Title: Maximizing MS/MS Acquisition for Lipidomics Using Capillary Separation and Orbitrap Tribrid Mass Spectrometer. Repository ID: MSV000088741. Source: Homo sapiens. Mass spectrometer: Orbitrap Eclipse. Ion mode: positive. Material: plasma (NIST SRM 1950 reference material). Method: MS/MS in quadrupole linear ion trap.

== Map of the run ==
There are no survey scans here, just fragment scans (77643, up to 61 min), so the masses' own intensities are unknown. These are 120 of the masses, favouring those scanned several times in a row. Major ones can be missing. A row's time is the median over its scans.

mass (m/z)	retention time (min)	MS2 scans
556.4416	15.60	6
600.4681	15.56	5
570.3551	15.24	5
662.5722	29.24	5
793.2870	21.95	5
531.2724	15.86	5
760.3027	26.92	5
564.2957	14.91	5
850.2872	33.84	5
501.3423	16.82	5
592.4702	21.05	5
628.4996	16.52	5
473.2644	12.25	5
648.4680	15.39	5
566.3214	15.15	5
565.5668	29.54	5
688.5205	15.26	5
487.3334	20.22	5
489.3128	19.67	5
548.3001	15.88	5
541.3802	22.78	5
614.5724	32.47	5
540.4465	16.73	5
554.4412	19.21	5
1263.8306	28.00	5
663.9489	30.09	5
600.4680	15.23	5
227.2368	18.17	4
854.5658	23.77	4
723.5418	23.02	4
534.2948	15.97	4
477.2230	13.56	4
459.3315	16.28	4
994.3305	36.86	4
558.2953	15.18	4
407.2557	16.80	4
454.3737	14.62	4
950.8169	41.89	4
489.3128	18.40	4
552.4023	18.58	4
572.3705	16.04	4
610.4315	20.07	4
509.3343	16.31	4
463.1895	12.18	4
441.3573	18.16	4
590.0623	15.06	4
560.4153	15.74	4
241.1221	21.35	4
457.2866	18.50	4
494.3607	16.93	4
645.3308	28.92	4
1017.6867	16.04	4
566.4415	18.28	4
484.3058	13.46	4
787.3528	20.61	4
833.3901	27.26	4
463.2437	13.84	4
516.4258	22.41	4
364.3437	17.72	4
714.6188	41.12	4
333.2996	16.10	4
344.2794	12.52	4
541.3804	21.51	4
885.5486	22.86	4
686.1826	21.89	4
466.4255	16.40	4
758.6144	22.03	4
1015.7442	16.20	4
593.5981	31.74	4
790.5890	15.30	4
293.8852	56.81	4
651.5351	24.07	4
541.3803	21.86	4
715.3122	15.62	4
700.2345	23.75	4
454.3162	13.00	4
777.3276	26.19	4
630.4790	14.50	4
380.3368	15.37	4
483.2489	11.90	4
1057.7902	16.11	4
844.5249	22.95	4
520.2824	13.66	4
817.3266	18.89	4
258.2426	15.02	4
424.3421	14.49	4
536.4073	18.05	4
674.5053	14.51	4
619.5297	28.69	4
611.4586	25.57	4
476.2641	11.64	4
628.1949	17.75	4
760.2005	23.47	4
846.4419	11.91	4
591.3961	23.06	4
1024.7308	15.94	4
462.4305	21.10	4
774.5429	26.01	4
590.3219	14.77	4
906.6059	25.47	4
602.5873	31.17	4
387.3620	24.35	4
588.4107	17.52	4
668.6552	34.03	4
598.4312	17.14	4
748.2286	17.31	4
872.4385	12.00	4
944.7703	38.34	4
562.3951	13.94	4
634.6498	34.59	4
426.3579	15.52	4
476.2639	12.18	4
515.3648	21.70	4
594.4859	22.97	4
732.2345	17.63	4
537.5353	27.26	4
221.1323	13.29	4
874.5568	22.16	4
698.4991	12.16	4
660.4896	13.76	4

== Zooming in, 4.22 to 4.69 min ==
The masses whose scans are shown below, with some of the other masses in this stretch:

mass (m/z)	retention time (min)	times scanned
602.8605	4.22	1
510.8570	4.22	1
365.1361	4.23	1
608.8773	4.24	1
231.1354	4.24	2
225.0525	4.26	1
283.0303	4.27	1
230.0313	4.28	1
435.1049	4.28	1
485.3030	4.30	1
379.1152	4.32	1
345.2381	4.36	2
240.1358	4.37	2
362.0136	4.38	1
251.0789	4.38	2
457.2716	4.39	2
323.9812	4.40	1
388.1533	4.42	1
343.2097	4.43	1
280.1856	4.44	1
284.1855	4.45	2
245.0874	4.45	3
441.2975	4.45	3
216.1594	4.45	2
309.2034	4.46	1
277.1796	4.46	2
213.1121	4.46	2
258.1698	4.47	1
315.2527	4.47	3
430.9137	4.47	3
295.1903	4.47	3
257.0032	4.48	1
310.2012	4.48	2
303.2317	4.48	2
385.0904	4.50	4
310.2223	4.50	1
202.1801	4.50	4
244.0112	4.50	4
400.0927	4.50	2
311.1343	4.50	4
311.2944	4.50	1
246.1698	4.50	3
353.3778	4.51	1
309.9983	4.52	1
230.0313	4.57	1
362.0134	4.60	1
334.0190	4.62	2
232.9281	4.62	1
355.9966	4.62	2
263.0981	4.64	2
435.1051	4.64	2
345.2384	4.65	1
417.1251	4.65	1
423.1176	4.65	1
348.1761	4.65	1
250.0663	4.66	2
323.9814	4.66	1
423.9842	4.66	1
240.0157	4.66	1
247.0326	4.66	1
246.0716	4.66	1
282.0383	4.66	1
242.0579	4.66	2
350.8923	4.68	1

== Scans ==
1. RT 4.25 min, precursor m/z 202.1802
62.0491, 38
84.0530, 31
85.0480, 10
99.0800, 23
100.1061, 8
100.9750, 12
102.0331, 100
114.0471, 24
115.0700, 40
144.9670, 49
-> The ion is C11H24NO2+.

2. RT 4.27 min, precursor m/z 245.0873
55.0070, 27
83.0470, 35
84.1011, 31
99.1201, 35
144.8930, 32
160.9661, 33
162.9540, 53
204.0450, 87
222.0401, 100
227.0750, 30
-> Mass differences fit H2O to 227.0750.

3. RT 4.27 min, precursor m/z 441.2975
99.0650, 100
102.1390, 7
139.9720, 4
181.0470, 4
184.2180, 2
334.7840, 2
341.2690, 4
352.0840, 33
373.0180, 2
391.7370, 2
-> Tentative composition C26H42NaO4+. Another ion of the same compound would help confirm this.

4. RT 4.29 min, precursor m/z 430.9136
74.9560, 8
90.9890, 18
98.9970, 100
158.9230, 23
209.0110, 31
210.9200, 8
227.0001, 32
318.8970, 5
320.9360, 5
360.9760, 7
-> Reads as salt cluster ion. This scan alone may not settle the call. (p = 0.77)

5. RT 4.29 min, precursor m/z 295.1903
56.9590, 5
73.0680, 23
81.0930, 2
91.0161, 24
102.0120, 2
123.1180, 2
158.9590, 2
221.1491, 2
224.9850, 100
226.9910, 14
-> Reads as siloxane background ion. This scan alone may not settle the call. (p = 0.93)

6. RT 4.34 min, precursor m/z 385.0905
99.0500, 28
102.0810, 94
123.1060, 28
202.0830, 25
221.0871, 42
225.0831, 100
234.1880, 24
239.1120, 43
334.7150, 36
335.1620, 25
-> Reads as siloxane background ion. This scan alone may not settle the call. (p = 0.93)

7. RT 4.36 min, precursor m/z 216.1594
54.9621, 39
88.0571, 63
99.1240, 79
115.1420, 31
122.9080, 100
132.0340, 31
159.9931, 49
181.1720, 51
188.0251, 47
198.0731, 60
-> Tentative composition C11H22NO3+. Much of the strong signal is not assigned to this ion.

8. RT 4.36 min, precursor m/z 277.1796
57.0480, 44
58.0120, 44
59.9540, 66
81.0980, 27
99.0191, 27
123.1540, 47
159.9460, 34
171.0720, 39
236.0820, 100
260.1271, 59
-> Unknown.

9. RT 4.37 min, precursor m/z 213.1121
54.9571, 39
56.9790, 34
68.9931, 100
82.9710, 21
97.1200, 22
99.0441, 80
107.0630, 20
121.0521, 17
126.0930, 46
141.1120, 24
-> Unknown.

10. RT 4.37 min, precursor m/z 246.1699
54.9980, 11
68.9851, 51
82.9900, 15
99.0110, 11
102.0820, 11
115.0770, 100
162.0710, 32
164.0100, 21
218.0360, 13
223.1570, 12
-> Tentative composition C12H24NO4+. Much of the strong signal is not assigned to this ion.

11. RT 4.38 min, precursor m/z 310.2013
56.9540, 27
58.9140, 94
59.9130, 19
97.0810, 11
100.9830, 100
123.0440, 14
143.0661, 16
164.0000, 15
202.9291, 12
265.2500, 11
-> Tentative composition C17H28NO4+. Much of the strong signal is not assigned to this ion.

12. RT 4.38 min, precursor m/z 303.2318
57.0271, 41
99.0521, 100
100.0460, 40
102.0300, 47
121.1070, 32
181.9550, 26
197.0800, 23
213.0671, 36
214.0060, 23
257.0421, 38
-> Tentative composition C20H31O2+. Much of the strong signal is not assigned to this ion.

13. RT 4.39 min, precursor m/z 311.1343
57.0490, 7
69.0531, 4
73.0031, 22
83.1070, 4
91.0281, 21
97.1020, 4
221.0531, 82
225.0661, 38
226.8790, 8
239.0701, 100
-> Reads as siloxane background ion. This scan alone may not settle the call. (p = 0.93)

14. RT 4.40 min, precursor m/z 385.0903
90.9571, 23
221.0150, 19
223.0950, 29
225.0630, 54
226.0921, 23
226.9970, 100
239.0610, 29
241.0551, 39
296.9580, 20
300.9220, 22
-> Reads as siloxane background ion. This scan alone may not settle the call. (p = 0.93)

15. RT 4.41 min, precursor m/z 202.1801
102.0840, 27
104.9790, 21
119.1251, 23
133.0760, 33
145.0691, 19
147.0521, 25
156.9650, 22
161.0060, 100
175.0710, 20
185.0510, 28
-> Tentative composition C11H24NO2+. Much of the strong signal is not assigned to this ion.

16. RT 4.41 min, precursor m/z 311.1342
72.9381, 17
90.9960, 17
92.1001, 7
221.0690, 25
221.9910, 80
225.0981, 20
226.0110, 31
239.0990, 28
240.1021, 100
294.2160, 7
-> Reads as siloxane background ion. This scan alone may not settle the call. (p = 0.93)

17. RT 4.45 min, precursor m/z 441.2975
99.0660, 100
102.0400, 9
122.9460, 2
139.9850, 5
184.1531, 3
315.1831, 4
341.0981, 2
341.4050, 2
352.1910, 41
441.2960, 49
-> Tentative composition C26H42NaO4+. Another ion of the same compound would help confirm this.

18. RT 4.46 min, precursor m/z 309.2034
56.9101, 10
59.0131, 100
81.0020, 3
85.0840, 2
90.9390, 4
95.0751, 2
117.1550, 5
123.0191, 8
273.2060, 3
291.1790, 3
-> Unknown.

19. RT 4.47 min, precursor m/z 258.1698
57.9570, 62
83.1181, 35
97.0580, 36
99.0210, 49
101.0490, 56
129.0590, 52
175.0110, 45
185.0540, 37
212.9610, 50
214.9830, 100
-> No confident match or formula.

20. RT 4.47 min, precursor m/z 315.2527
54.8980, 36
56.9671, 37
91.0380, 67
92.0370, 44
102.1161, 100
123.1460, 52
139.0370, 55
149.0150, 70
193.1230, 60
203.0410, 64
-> Tentative composition C18H35O4+. Much of the strong signal is not assigned to this ion.

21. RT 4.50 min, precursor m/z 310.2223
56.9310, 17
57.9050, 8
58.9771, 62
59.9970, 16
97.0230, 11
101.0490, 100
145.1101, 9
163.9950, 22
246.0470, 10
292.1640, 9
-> Unassigned.

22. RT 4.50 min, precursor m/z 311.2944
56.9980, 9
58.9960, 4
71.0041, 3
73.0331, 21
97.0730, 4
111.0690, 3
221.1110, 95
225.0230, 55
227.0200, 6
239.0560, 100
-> Tentative composition C20H39O2+. Much of the strong signal is not assigned to this ion.

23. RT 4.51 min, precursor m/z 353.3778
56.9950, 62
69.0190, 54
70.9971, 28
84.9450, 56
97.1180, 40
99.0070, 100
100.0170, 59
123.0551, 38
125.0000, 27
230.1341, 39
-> Unknown.

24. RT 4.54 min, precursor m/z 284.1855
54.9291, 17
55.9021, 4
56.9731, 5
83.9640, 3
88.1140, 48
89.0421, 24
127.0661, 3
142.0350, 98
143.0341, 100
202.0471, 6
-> Tentative composition C15H26NO4+. Much of the strong signal is not assigned to this ion.

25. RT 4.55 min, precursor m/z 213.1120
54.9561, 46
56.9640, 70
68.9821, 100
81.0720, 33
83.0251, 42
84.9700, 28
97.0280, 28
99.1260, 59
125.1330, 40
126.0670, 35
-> Tentative composition C11H17O4+. Much of the strong signal is not assigned to this ion.

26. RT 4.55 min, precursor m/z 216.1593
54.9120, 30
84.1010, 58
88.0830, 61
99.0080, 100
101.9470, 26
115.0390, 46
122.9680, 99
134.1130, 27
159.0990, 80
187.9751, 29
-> Tentative composition C11H22NO3+. Much of the strong signal is not assigned to this ion.

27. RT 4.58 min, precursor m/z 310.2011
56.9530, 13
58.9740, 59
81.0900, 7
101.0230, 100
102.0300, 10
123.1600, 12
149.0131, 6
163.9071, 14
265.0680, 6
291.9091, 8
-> The ion is C17H28NO4+. (p = 0.95).
Annotated peaks:
101.0230 = C4H5O3+

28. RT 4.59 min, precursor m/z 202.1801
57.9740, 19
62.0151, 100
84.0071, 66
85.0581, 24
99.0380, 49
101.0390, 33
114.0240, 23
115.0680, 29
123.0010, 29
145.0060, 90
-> Tentative composition C11H24NO2+.

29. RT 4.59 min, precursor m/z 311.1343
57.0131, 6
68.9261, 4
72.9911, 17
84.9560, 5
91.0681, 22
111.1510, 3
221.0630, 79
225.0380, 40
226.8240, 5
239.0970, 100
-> Reads as siloxane background ion. This scan alone may not settle the call. (p = 0.93)

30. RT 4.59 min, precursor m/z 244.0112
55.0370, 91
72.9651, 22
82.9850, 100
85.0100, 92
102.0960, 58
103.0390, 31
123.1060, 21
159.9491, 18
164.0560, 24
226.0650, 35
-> Unknown.

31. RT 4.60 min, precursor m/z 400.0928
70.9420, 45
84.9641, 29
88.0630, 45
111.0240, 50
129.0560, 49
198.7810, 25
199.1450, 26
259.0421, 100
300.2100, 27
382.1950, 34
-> Not annotated.

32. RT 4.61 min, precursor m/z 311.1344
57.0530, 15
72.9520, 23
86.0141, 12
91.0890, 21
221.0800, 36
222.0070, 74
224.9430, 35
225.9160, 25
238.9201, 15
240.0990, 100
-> Reads as siloxane background ion. This scan alone may not settle the call. (p = 0.93)

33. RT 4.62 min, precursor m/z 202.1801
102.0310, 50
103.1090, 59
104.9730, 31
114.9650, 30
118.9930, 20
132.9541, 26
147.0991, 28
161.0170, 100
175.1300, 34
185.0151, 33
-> Tentative composition C11H24NO2+. Much of the strong signal is not assigned to this ion.

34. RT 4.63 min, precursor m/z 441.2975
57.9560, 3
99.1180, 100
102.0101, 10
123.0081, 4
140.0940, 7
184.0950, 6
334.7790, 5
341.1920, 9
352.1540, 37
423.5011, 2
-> Tentative composition C26H42NaO4+. Another ion of the same compound would help confirm this.

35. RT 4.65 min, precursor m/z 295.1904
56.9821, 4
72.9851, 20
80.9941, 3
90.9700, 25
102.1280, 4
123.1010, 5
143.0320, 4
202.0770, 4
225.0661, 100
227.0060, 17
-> Reads as siloxane background ion. This scan alone may not settle the call. (p = 0.93)

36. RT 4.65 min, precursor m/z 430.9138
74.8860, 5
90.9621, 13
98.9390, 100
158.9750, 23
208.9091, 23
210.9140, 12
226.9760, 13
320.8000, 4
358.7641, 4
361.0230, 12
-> Reads as salt cluster ion. (p = 0.65)

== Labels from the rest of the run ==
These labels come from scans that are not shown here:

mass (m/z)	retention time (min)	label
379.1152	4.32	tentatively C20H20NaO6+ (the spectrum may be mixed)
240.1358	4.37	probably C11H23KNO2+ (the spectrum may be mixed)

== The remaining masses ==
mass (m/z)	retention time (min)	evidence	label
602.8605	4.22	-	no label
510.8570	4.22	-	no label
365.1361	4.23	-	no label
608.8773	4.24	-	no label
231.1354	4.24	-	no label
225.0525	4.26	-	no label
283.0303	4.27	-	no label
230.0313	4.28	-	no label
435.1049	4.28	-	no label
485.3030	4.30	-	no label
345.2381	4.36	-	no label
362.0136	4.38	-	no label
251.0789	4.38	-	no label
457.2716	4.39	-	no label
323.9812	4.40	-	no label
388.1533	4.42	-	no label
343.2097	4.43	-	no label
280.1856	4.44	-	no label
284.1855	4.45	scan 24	tentatively C15H26NO4+ (the spectrum may be mixed)
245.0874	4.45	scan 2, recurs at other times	no label (perhaps background, or a peak's tail)
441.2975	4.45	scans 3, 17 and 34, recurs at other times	tentatively C26H42NaO4+ (perhaps background, or a peak's tail)
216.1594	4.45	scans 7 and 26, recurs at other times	tentatively C11H22NO3+ (the spectrum may be mixed) (perhaps background, or a peak's tail)
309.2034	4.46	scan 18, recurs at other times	no label (perhaps background, or a peak's tail)
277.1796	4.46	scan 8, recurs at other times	no label (perhaps background, or a peak's tail)
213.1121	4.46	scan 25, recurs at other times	tentatively C11H17O4+ (the spectrum may be mixed) (perhaps background, or a peak's tail)
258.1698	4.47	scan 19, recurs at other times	no label (perhaps background, or a peak's tail)
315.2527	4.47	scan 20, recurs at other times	tentatively C18H35O4+ (the spectrum may be mixed) (perhaps background, or a peak's tail)
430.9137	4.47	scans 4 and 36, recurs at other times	probably a salt cluster ion (perhaps background, or a peak's tail)
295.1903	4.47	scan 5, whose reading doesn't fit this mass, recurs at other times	no label (perhaps background, or a peak's tail)
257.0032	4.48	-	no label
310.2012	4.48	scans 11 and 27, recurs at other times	tentatively C17H28NO4+ (the spectrum may be mixed) (perhaps background, or a peak's tail)
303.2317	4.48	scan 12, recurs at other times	tentatively C20H31O2+ (the spectrum may be mixed) (perhaps background, or a peak's tail)
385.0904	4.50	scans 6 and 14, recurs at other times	probably a siloxane background ion (perhaps background, or a peak's tail)
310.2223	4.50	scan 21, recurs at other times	no label (perhaps background, or a peak's tail)
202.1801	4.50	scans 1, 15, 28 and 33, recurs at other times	probably C11H24NO2+ (perhaps background, or a peak's tail)
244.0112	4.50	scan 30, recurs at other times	no label (perhaps background, or a peak's tail)
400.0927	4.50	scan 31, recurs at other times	no label (perhaps background, or a peak's tail)
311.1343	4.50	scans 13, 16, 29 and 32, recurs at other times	probably a siloxane background ion (perhaps background, or a peak's tail)
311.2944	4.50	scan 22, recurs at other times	tentatively C20H39O2+ (the spectrum may be mixed) (perhaps background, or a peak's tail)
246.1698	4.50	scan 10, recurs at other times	tentatively C12H24NO4+ (the spectrum may be mixed) (perhaps background, or a peak's tail)
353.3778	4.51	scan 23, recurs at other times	no label (perhaps background, or a peak's tail)
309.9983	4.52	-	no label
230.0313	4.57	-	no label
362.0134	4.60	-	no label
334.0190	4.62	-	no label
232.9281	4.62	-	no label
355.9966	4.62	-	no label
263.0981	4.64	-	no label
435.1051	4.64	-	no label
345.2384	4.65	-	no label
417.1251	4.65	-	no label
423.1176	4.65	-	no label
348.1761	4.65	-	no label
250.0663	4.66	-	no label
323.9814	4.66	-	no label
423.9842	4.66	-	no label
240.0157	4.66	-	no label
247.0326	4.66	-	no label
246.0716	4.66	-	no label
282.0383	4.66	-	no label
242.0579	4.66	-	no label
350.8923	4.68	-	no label